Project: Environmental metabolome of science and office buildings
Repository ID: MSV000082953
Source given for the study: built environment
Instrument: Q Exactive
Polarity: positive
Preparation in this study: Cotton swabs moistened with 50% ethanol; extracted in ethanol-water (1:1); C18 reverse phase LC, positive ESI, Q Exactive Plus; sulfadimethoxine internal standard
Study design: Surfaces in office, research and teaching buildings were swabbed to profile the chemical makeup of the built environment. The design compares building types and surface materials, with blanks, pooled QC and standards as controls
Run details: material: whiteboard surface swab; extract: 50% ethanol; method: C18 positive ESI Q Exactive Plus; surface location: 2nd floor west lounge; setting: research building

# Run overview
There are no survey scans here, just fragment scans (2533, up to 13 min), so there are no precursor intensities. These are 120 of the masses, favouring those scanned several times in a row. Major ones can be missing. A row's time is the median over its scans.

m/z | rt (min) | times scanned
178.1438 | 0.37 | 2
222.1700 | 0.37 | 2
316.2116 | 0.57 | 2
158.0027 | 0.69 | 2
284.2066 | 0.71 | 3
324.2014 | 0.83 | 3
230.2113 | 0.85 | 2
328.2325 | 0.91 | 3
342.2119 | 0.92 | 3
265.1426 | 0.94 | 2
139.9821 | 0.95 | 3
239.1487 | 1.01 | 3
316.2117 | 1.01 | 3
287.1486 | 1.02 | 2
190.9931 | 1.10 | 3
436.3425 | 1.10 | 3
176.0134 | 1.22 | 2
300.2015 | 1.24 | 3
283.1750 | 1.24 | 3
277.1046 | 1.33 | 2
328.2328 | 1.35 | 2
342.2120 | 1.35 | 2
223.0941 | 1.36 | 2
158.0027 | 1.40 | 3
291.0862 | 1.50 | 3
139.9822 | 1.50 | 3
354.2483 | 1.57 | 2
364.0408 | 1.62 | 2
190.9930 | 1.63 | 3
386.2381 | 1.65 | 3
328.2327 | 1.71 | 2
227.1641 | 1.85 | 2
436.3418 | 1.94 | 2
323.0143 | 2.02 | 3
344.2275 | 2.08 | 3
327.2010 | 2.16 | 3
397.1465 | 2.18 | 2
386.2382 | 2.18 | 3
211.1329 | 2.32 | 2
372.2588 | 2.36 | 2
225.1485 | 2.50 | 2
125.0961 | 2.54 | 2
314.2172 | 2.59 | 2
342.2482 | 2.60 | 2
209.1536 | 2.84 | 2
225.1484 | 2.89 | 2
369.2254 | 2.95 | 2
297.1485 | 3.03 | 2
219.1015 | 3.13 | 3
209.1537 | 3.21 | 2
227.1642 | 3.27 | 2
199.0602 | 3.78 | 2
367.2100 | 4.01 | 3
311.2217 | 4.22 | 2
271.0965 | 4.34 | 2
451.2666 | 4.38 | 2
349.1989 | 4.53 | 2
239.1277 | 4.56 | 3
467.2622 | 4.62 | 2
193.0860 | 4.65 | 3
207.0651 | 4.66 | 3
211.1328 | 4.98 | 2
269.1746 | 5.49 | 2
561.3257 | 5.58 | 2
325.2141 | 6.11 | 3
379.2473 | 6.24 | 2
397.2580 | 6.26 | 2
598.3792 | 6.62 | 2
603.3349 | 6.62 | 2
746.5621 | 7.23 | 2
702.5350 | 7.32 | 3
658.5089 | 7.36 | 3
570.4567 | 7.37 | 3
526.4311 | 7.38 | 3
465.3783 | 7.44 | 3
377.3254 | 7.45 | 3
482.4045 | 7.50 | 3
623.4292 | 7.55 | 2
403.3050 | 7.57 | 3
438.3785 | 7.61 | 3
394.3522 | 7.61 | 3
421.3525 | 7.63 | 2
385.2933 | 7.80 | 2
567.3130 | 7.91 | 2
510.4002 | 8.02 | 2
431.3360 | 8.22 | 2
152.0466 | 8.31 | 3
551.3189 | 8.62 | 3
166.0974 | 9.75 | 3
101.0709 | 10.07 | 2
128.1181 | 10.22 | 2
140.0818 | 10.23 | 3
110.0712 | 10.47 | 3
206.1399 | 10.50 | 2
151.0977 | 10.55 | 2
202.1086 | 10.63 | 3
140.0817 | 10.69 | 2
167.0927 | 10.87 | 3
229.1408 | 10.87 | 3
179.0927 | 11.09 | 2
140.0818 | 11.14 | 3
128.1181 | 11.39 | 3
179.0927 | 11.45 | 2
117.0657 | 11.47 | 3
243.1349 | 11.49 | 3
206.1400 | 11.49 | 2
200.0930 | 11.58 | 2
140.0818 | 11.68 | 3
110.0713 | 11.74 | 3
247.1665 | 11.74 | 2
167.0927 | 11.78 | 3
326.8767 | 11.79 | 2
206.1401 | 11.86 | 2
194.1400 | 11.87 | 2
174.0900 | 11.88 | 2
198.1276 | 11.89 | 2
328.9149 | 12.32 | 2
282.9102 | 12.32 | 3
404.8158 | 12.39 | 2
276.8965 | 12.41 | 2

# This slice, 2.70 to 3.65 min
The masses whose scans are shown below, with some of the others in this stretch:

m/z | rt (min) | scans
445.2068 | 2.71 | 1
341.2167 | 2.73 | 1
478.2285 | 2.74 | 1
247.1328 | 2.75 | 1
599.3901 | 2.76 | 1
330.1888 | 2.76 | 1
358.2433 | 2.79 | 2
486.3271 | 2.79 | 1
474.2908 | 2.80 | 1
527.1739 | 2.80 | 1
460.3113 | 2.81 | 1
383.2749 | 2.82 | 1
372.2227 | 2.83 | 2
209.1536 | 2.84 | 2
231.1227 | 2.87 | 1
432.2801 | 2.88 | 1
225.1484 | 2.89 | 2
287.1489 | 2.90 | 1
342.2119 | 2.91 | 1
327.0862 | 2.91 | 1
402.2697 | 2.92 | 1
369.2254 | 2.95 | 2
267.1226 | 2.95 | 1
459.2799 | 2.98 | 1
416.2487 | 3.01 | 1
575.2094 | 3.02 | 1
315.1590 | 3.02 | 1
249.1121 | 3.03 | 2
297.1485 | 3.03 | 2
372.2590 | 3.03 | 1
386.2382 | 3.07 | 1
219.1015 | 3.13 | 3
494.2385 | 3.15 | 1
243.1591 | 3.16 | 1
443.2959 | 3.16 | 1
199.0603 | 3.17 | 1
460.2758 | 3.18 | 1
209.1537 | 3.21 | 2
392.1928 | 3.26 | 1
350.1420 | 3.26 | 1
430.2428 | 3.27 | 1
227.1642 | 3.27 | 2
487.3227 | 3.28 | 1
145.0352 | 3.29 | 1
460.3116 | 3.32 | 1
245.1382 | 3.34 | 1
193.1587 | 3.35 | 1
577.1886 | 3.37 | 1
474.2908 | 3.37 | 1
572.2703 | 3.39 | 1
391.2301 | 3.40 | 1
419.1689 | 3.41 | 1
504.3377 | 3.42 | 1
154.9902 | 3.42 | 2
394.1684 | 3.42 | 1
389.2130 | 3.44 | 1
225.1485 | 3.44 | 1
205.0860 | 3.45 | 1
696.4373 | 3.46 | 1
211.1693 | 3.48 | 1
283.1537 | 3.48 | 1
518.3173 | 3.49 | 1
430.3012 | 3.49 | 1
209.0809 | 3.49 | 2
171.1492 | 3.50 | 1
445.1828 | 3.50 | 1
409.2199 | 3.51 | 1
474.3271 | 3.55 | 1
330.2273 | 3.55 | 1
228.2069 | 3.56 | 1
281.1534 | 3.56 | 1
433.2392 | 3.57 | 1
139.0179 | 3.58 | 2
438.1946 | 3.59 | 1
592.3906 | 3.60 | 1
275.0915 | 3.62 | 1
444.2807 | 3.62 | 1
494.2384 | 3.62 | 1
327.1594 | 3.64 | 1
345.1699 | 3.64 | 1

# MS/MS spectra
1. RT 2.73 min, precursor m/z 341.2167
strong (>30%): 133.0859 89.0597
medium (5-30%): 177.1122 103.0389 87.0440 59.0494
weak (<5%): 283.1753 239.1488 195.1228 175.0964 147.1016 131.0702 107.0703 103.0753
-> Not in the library, but it fragments like Hexaethylene glycol (OCCOCCOCCOCCOCCOCCO) offset by +58.0419 = +C3H6O. That gives C15H32O8 ([M+H]+). The link is tentative.
Peak formulas, by exact mass: 283.1753 C12H27O7+ (loss of C3H6O); 177.1122 C8H17O4+ (loss of C7H16O4); 175.0964 C8H15O4+; 147.1016 C7H15O3+ (loss of C8H18O5); 133.0859 C6H13O3+; 131.0702 C6H11O3+; 103.0753 C5H11O2+; 89.0597 C4H9O2+; 87.0440 C4H7O2+; 59.0494 C3H7O+

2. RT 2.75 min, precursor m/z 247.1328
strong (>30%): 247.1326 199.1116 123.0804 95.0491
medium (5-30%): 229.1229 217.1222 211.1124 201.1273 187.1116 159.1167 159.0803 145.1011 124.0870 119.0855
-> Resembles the [M+H-2H2O]+ spectrum of Dihydroartemisinin (CC1CCC2C(C)C(O)OC3OC4(C)CCC1C32OO4, m/z 249.1485); the precursor differs by -H2. Ion formula C15H19O3+. The scaffold is a hypothesis.
Peak formulas, by exact mass: 247.1326 C15H19O3+ precursor; 229.1229 C15H17O2+ (loss of H2O); 211.1124 C15H15O+ (loss of 2 H2O); 201.1273 C14H17O+ (loss of CH2O2); 187.1116 C13H15O+ (loss of C2H4O2); 159.1167 C12H15+ (loss of C3H4O3); 159.0803 C11H11O+ (loss of C4H8O2); 145.1011 C11H13+ (loss of C4H6O3); 123.0804 C8H11O+ (loss of C7H8O2); 119.0855 C9H11+ (loss of C6H8O3); 95.0491 C6H7O+ (loss of C9H12O2)

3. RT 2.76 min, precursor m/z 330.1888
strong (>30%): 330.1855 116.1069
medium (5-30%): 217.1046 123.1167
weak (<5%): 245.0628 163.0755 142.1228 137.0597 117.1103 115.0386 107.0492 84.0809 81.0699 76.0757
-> Candidate ion formulas, none certain: C20H28NOS+ 0.18; C14H29NNaO6+ 0.10. Fragments with one fitting formula: 123.1167 C9H15+, 116.1069 C6H14NO+, 81.0699 C6H9+, 76.0757 C3H10NO+.

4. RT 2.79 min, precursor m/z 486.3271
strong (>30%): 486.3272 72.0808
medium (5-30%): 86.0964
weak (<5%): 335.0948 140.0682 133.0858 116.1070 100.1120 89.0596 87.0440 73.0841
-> Tentative composition C22H48NO10+. This ion alone may not settle the call.
Peak formulas, by exact mass: 486.3272 C22H48NO10+ precursor; 116.1070 C6H14NO+; 100.1120 C6H14N+; 89.0596 C4H9O2+; 86.0964 C5H12N+; 72.0808 C4H10N+

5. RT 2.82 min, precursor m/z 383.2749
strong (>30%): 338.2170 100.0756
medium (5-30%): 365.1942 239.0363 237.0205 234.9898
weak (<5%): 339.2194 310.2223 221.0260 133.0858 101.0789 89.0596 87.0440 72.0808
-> Tentative composition C17H39N2O7+. This ion alone may not settle the call.
Peak formulas, by exact mass: 338.2170 C15H32NO7+ (loss of C2H7N); 310.2223 C14H32NO6+ (loss of C3H7NO); 100.0756 C5H10NO+; 89.0596 C4H9O2+; 72.0808 C4H10N+

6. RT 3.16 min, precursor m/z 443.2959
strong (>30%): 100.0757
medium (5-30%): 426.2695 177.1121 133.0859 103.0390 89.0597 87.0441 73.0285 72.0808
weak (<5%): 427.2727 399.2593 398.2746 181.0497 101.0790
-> Tentative composition C19H43N2O9+. This ion alone may not settle the call.
Peak formulas, by exact mass: 426.2695 C19H40NO9+ (loss of NH3); 177.1121 C8H17O4+; 133.0859 C6H13O3+; 103.0390 C4H7O3+; 100.0757 C5H10NO+; 89.0597 C4H9O2+; 87.0441 C4H7O2+; 73.0285 C3H5O2+; 72.0808 C4H10N+

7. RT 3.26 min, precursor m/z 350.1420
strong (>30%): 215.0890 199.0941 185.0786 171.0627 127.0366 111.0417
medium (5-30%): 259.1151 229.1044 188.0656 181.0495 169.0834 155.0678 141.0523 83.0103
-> Candidate ion formulas, none certain: C12H25NNaO9+ 0.11.

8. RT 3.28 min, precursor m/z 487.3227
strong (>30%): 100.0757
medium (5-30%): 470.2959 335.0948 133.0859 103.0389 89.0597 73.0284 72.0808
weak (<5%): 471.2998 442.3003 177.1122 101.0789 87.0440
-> Tentative composition C21H47N2O10+. This ion alone may not settle the call.
Peak formulas, by exact mass: 470.2959 C21H44NO10+ (loss of NH3); 133.0859 C6H13O3+; 103.0389 C4H7O3+; 100.0757 C5H10NO+; 89.0597 C4H9O2+; 73.0284 C3H5O2+; 72.0808 C4H10N+

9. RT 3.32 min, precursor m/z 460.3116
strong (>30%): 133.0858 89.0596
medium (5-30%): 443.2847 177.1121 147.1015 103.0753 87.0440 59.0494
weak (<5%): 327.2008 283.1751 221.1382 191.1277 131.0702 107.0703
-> [M+NH4]+ of C20H42O10; best candidate, uncertain: PEG-10EO, CCOCCOCCOCCOCCOCCOCCOCCOCCOCCO. Class: Organooxygen compounds.
Peak formulas, by exact mass: 443.2847 C20H43O10+ (loss of NH3); 191.1277 C9H19O4+; 177.1121 C8H17O4+; 147.1015 C7H15O3+; 133.0858 C6H13O3+; 131.0702 C6H11O3+; 103.0753 C5H11O2+; 89.0596 C4H9O2+; 87.0440 C4H7O2+; 59.0494 C3H7O+
Chance of each structure for C20H42O10 [M+NH4]+: 52% PEG-10EO, CCOCCOCCOCCOCCOCCOCCOCCOCCOCCO; 48% something else

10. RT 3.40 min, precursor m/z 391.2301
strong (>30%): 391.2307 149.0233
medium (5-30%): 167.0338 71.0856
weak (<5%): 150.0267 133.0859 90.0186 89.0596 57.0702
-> Composition C17H36NaO8+; not identified further. This ion alone may not settle the call.

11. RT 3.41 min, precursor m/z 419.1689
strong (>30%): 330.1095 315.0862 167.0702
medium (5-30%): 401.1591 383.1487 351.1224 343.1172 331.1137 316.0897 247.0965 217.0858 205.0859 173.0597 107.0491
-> [M+H]+ of C22H26O8; probably syringaresinol, COc1cc(C2OCC3C(c4cc(OC)c(O)c(OC)c4)OCC23)cc(OC)c1O or a near isomer.
Peak formulas, by exact mass: 401.1591 C22H25O7+ (loss of H2O); 383.1487 C22H23O6+ (loss of 2 H2O); 351.1224 C21H19O5+; 343.1172 C19H19O6+ (loss of C3H8O2); 330.1095 C18H18O6+•; 315.0862 C17H15O6+ (loss of C5H12O2); 247.0965 C14H15O4+ (loss of C8H12O4); 217.0858 C13H13O3+; 205.0859 C12H13O3+; 173.0597 C11H9O2+; 167.0702 C9H11O3+; 107.0491 C7H7O+
Chance of each structure for C22H26O8 [M+H]+: 43% syringaresinol, COc1cc(C2OCC3C(c4cc(OC)c(O)c(OC)c4)OCC23)cc(OC)c1O; 57% something else

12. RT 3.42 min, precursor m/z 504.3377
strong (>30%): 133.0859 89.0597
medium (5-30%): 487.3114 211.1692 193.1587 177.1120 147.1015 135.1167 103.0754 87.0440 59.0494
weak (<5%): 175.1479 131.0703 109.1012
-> [M+NH4]+ of C22H46O11; best candidate, uncertain: CCOCCOCCOCCOCCOCCOCCOCCOCCOCCOCCO. Class: Organooxygen compounds.
Peak formulas, by exact mass: 487.3114 C22H47O11+ (loss of NH3); 211.1692 C13H23O2+; 193.1587 C13H21O+; 177.1120 C8H17O4+; 175.1479 C13H19+; 147.1015 C7H15O3+; 135.1167 C10H15+; 133.0859 C6H13O3+; 131.0703 C6H11O3+; 109.1012 C8H13+; 103.0754 C5H11O2+; 89.0597 C4H9O2+; 87.0440 C4H7O2+; 59.0494 C3H7O+
Chance of each structure for C22H46O11 [M+NH4]+: 60% CCOCCOCCOCCOCCOCCOCCOCCOCCOCCOCCO; 3% OCCOCCOCCOCCOCCCCOCCOCCOCCOCCOCCO; 37% something else

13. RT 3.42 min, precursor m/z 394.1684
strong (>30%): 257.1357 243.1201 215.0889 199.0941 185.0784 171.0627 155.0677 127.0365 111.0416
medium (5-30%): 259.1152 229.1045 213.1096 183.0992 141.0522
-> C14H29NNaO10+; most likely C14H29NO10 as [M+Na]+. No structure assigned. This ion alone may not settle the call.
Peak formulas, by exact mass: 259.1152 C10H20NaO6+ (loss of C4H9NO4); 257.1357 C11H22NaO5+ (loss of C3H7NO5); 243.1201 C10H20NaO5+ (loss of C4H9NO5); 229.1045 C9H18NaO5+ (loss of C5H11NO5); 215.0889 C8H16NaO5+ (loss of C6H13NO5); 213.1096 C9H18NaO4+ (loss of C5H11NO6); 199.0941 C8H16NaO4+ (loss of C6H13NO6); 185.0784 C7H14NaO4+; 183.0992 C8H16NaO3+; 171.0627 C6H12NaO4+; 155.0677 C6H12NaO3+; 141.0522 C5H10NaO3+; 127.0365 C4H8NaO3+; 111.0416 C4H8NaO2+

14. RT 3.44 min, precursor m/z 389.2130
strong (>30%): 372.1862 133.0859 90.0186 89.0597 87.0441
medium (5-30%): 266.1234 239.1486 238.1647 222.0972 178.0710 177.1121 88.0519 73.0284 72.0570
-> Appears at about the same time as scan 13, and together they fit one molecule, C14H29NO10, as [M+Na]+ there and [M+NH4]+ here. That would make the ion C14H33N2O10+.
Peak formulas, by exact mass: 372.1862 C14H30NO10+ (loss of NH3); 239.1486 C10H23O6+ (loss of C4H10N2O4); 238.1647 C10H24NO5+ (loss of C4H9NO5); 178.0710 C6H12NO5+; 177.1121 C8H17O4+; 133.0859 C6H13O3+; 90.0186 C2H4NO3+; 89.0597 C4H9O2+; 87.0441 C4H7O2+; 73.0284 C3H5O2+
Chance of each structure for C14H29NO10 [M+NH4]+: 14% O=[N+]([O-])OCCOCCOCCOCCOCCOCCOCCO (in silico); 86% something else

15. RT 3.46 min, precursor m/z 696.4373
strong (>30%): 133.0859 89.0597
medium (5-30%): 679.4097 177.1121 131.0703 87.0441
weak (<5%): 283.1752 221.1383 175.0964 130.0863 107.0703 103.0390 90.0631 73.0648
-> [M+NH4]+ of C30H62O16, probably HO-PEG15-OH, OCCOCCOCCOCCOCCOCCOCCOCCOCCOCCOCCOCCOCCOCCOCCO. Class: Organooxygen compounds.
Peak formulas, by exact mass: 679.4097 C30H63O16+ (loss of NH3); 177.1121 C8H17O4+ (*CCOCCOCCOCCO); 175.0964 C8H15O4+; 133.0859 C6H13O3+ (*CCOCCOCCO); 131.0703 C6H11O3+; 89.0597 C4H9O2+ (*CCOCCO); 87.0441 C4H7O2+
Chance of each structure for C30H62O16 [M+NH4]+: 89% HO-PEG15-OH, OCCOCCOCCOCCOCCOCCOCCOCCOCCOCCOCCOCCOCCOCCOCCO; 11% something else

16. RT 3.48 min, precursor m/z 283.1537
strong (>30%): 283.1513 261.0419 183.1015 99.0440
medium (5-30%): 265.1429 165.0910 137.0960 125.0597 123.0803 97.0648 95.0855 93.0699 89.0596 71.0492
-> Mass differences fit H2O to 265.1429, C6H10O4 to 137.0960. Fragments with one fitting formula: 137.0960 C9H13O+, 125.0597 C7H9O2+, 123.0803 C8H11O+, 99.0440 C5H7O2+, 97.0648 C6H9O+, 95.0855 C7H11+, 93.0699 C7H9+, 89.0596 C4H9O2+, 71.0492 C4H7O+. Often a marker: 89.0596 (polyethylene glycol unit); isomers are possible.

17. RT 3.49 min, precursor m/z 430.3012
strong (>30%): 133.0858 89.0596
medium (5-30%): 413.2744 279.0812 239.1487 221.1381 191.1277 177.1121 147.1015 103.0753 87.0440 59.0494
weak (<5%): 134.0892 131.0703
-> C19H44NO9+; most likely C19H40O9 as [M+NH4]+. No structure assigned. Class: Organooxygen compounds.
Peak formulas, by exact mass: 413.2744 C19H41O9+ (loss of NH3); 239.1487 C10H23O6+ (loss of C9H21NO3); 221.1381 C10H21O5+; 191.1277 C9H19O4+; 177.1121 C8H17O4+; 147.1015 C7H15O3+; 133.0858 C6H13O3+; 131.0703 C6H11O3+; 103.0753 C5H11O2+; 89.0596 C4H9O2+; 87.0440 C4H7O2+; 59.0494 C3H7O+

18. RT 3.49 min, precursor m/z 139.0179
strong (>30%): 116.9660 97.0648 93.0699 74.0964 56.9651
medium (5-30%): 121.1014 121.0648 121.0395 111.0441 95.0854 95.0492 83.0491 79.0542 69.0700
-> No confident match or formula.

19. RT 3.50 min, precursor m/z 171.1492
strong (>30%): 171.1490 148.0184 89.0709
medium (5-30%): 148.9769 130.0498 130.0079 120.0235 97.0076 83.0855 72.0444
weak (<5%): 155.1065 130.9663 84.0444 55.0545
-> [M+H]+ of C9H18N2O; a weak lead is 3-Cyclohexyl-1,1-dimethylurea, CN(C)C(=O)NC1CCCCC1 or something close to it.
Peak formulas, by exact mass: 171.1490 C9H19N2O+ precursor; 89.0709 C3H9N2O+ (loss of C6H10); 84.0444 C4H6NO+ (loss of C5H13N); 83.0855 C6H11+ (loss of C3H8N2O); 72.0444 C3H6NO+ (loss of C6H13N); 55.0545 C4H7+ (loss of C5H12N2O)
Chance of each structure for C9H18N2O [M+H]+: 48% 3-Cyclohexyl-1,1-dimethylurea, CN(C)C(=O)NC1CCCCC1; 52% something else

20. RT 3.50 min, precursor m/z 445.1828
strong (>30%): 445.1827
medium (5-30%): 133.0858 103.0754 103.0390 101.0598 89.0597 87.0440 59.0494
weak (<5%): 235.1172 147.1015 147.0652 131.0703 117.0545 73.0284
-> C22H30NaO8+; most likely C22H30O8 as [M+Na]+. No structure assigned.
Peak formulas, by exact mass: 445.1827 C22H30NaO8+ precursor; 235.1172 C10H19O6+; 147.1015 C7H15O3+; 147.0652 C6H11O4+; 133.0858 C6H13O3+; 131.0703 C6H11O3+; 117.0545 C5H9O3+; 103.0754 C5H11O2+; 103.0390 C4H7O3+; 101.0598 C5H9O2+; 89.0597 C4H9O2+; 87.0440 C4H7O2+; 73.0284 C3H5O2+; 59.0494 C3H7O+
Chance of each structure for C22H30O8 [M+Na]+: 18% 5,5'-Dimethoxysecoisolariciresinol, COc1cc(CC(CO)C(CO)Cc2cc(OC)c(O)c(OC)c2)cc(OC)c1O; 82% something else

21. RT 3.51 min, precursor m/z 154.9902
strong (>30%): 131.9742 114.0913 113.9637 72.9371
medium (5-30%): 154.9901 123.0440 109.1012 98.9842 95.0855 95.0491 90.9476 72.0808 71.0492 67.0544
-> Probably not a sample metabolite as such: iron adduct ion, FeC4H7N2O+.

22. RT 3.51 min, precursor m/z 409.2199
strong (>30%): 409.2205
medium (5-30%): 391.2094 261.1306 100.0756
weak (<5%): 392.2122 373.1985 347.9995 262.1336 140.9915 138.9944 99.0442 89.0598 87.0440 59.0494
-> C20H34NaO7+; most likely C20H34O7 as [M+Na]+. No structure assigned.
Peak formulas, by exact mass: 409.2205 C20H34NaO7+ precursor; 391.2094 C20H32NaO6+ (loss of H2O); 261.1306 C10H22NaO6+ (loss of C10H12O); 99.0442 C5H7O2+; 89.0598 C4H9O2+; 87.0440 C4H7O2+; 59.0494 C3H7O+

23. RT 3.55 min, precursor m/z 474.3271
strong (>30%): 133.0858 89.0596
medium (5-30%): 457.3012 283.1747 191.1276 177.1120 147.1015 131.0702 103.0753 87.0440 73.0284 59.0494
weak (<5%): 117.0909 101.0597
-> C21H48NO10+; most likely C21H44O10 as [M+NH4]+. No structure assigned. Class: Organooxygen compounds.
Peak formulas, by exact mass: 457.3012 C21H45O10+ (loss of NH3); 283.1747 C12H27O7+ (loss of C9H21NO3); 191.1276 C9H19O4+; 177.1120 C8H17O4+; 147.1015 C7H15O3+; 133.0858 C6H13O3+; 131.0702 C6H11O3+; 117.0909 C6H13O2+; 103.0753 C5H11O2+; 101.0597 C5H9O2+; 89.0596 C4H9O2+; 87.0440 C4H7O2+; 73.0284 C3H5O2+; 59.0494 C3H7O+
Chance of each structure for C21H44O10 [M+NH4]+: 12% CCOCCOCCOCCOCCOCCOCCOCCOCCOCCOC; 88% something else

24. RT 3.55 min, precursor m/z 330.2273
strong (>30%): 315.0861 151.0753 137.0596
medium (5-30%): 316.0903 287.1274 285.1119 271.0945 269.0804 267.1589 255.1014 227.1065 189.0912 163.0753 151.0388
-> C17H32NO5+; most likely C17H28O5 as [M+NH4]+. No structure assigned. Much of the strong signal is not assigned to this ion.

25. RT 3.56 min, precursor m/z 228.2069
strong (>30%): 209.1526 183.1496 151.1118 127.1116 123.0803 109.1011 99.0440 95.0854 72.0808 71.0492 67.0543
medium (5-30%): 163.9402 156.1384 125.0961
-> Tentative composition C12H26N3O+. The call may need more than this one scan.
Peak formulas, by exact mass: 183.1496 C10H19N2O+ (loss of C2H7N); 156.1384 C9H18NO+ (loss of C3H8N2); 127.1116 C8H15O+ (loss of C4H11N3); 125.0961 C8H13O+ (loss of C4H13N3); 123.0803 C8H11O+; 109.1011 C8H13+ (loss of C4H13N3O); 95.0854 C7H11+ (loss of C5H15N3O); 72.0808 C4H10N+ (loss of C8H16N2O); 71.0492 C4H7O+ (loss of C8H19N3); 67.0543 C5H7+ (loss of C7H19N3O)

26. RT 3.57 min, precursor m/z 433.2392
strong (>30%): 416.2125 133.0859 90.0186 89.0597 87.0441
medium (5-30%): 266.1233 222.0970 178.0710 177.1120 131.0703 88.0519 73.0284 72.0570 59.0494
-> Candidate ion formulas, none certain: C16H37N2O11+ 0.23. Mass differences fit NH3 to 416.2125. Fragments with one fitting formula: 133.0859 C6H13O3+, 131.0703 C6H11O3+, 89.0597 C4H9O2+, 87.0441 C4H7O2+, 73.0284 C3H5O2+, 59.0494 C3H7O+. Often a marker: 133.0859 (polyethylene glycol unit), 89.0597 (polyethylene glycol unit); isomers are possible.

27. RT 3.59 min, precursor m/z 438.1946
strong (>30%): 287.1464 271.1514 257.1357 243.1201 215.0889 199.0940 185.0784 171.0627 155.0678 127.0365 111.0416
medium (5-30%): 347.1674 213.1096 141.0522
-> Candidate ion formulas, none certain: C16H33NNaO11+ 0.09.

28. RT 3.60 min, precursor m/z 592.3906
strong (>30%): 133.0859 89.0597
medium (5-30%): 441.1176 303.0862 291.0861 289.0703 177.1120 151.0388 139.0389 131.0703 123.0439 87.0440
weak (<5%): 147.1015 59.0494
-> C26H58NO13+; most likely C26H54O13 as [M+NH4]+. No structure assigned. Class: Organooxygen compounds.
Peak formulas, by exact mass: 177.1120 C8H17O4+; 151.0388 C8H7O3+; 147.1015 C7H15O3+; 139.0389 C7H7O3+; 133.0859 C6H13O3+; 131.0703 C6H11O3+; 123.0439 C7H7O2+; 89.0597 C4H9O2+; 87.0440 C4H7O2+; 59.0494 C3H7O+

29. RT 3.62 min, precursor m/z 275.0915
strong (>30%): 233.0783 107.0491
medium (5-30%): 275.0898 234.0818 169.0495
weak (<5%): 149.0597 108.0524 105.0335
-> [M+H]+ of C15H14O5, probably phloretin, O=C(CCc1ccc(O)cc1)c1c(O)cc(O)cc1O. Much of the strong signal is not assigned to this ion.

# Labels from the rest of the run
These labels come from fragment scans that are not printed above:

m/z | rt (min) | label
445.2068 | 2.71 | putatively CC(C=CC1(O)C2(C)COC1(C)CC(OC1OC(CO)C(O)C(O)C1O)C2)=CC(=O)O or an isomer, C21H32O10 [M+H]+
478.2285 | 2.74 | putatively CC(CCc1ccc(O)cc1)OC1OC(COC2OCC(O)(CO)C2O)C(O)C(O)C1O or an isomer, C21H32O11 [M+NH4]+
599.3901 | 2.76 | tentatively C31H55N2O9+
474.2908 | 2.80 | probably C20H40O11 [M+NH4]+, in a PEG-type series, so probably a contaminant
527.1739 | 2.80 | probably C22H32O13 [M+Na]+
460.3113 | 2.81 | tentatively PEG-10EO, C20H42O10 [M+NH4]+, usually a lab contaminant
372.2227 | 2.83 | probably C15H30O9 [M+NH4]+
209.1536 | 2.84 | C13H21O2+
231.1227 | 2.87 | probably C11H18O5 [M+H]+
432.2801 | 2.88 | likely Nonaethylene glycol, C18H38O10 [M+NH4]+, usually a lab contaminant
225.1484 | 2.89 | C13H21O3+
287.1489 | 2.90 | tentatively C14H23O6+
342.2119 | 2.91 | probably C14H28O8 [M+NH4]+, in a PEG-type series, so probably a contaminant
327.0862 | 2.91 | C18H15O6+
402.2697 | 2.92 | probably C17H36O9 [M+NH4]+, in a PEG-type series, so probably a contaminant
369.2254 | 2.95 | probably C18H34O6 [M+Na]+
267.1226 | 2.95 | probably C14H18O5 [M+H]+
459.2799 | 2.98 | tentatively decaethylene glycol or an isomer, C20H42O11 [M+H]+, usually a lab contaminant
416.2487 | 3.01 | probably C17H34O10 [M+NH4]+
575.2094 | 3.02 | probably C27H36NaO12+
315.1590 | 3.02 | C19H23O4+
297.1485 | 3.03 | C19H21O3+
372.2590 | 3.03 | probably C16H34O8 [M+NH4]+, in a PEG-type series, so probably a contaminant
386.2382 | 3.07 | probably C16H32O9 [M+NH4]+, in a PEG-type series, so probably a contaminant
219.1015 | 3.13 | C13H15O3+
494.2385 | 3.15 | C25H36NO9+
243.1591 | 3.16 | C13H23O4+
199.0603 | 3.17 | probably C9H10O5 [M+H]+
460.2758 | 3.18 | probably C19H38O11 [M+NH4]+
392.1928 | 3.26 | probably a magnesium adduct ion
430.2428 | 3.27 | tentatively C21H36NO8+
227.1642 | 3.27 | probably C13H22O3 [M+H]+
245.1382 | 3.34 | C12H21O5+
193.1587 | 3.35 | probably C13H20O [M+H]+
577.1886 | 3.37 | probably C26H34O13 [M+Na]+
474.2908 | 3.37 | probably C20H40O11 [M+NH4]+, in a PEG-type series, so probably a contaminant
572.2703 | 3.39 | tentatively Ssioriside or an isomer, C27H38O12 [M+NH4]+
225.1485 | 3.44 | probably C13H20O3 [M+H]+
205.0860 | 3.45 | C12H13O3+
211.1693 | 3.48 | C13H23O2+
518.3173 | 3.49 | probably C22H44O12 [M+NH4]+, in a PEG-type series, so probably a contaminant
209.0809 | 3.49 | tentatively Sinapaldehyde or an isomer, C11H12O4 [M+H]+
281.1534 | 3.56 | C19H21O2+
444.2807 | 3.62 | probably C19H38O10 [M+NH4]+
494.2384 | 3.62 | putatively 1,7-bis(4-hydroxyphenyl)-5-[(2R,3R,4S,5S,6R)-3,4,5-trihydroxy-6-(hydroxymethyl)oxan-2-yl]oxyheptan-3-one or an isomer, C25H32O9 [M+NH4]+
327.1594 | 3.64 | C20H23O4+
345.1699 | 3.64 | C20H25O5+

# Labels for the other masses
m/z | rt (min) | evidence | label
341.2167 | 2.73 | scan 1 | probably C15H32O8 [M+H]+
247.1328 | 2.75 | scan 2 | C15H19O3+
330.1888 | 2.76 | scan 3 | unknown
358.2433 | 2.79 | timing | probably [M+NH4]+ of the molecule that gives 341.2167 (C15H32O8)
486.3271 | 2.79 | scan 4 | tentatively C22H48NO10+
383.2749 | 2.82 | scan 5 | tentatively C17H39N2O7+
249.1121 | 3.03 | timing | probably [M+H-H2O]+ of the molecule that gives 267.1226 (C14H18O5)
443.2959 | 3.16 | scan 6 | tentatively C19H43N2O9+
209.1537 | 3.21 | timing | probably [M+H-H2O]+ of the molecule that gives 227.1642 (C13H22O3)
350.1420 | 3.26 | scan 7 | unknown
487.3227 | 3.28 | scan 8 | tentatively C21H47N2O10+
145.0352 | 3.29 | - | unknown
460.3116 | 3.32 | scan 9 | tentatively PEG-10EO, C20H42O10 [M+NH4]+, usually a lab contaminant
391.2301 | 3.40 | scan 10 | probably C17H36NaO8+
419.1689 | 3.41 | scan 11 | likely syringaresinol or an isomer, C22H26O8 [M+H]+
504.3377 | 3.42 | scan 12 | tentatively CCOCCOCCOCCOCCOCCOCCOCCOCCOCCOCCO, C22H46O11 [M+NH4]+, usually a lab contaminant
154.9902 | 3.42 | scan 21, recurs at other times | probably an iron adduct ion (perhaps background, or a peak's tail)
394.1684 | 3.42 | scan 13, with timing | probably [M+Na]+ of the molecule that gives 389.2130 (C14H29NO10)
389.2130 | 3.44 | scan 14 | probably C14H29NO10 [M+NH4]+
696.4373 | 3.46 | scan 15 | likely HO-PEG15-OH, C30H62O16 [M+NH4]+, usually a lab contaminant
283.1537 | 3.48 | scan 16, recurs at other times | unknown (perhaps background, or a peak's tail)
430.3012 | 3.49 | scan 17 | probably C19H40O9 [M+NH4]+, in a PEG-type series, so probably a contaminant
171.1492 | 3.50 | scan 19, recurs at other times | tentatively 3-Cyclohexyl-1,1-dimethylurea or an isomer, C9H18N2O [M+H]+ (perhaps background, or a peak's tail)
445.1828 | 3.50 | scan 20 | probably C22H30O8 [M+Na]+
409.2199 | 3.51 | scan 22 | probably C20H34O7 [M+Na]+
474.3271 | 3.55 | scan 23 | probably C21H44O10 [M+NH4]+, in a PEG-type series, so probably a contaminant
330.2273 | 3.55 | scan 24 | probably C17H28O5 [M+NH4]+ (the spectrum may be mixed)
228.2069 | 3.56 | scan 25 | tentatively C12H26N3O+
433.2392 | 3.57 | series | probably a PEG-type polymer or detergent, one of a series 44.026 Da apart in neutral mass
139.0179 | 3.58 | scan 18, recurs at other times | unknown (perhaps background, or a peak's tail)
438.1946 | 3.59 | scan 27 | unknown
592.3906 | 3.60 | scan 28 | probably C26H54O13 [M+NH4]+, in a PEG-type series, so probably a contaminant
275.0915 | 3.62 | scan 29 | likely phloretin, C15H14O5 [M+H]+ (the spectrum may be mixed)

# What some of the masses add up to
- At 2.73 min, 2 masses probably come from one molecule, C15H32O8: 341.2167 [M+H]+ and 358.2433 [M+NH4]+.
- At 2.95 min, 2 masses probably come from one molecule, C14H18O5: 267.1226 [M+H]+ and 249.1121 [M+H-H2O]+.
- At 3.27 min, 2 masses probably come from one molecule, C13H22O3: 227.1642 [M+H]+ and 209.1537 [M+H-H2O]+.
- At 3.44 min, 2 masses probably come from one molecule, C14H29NO10: 389.2130 [M+NH4]+ and 394.1684 [M+Na]+.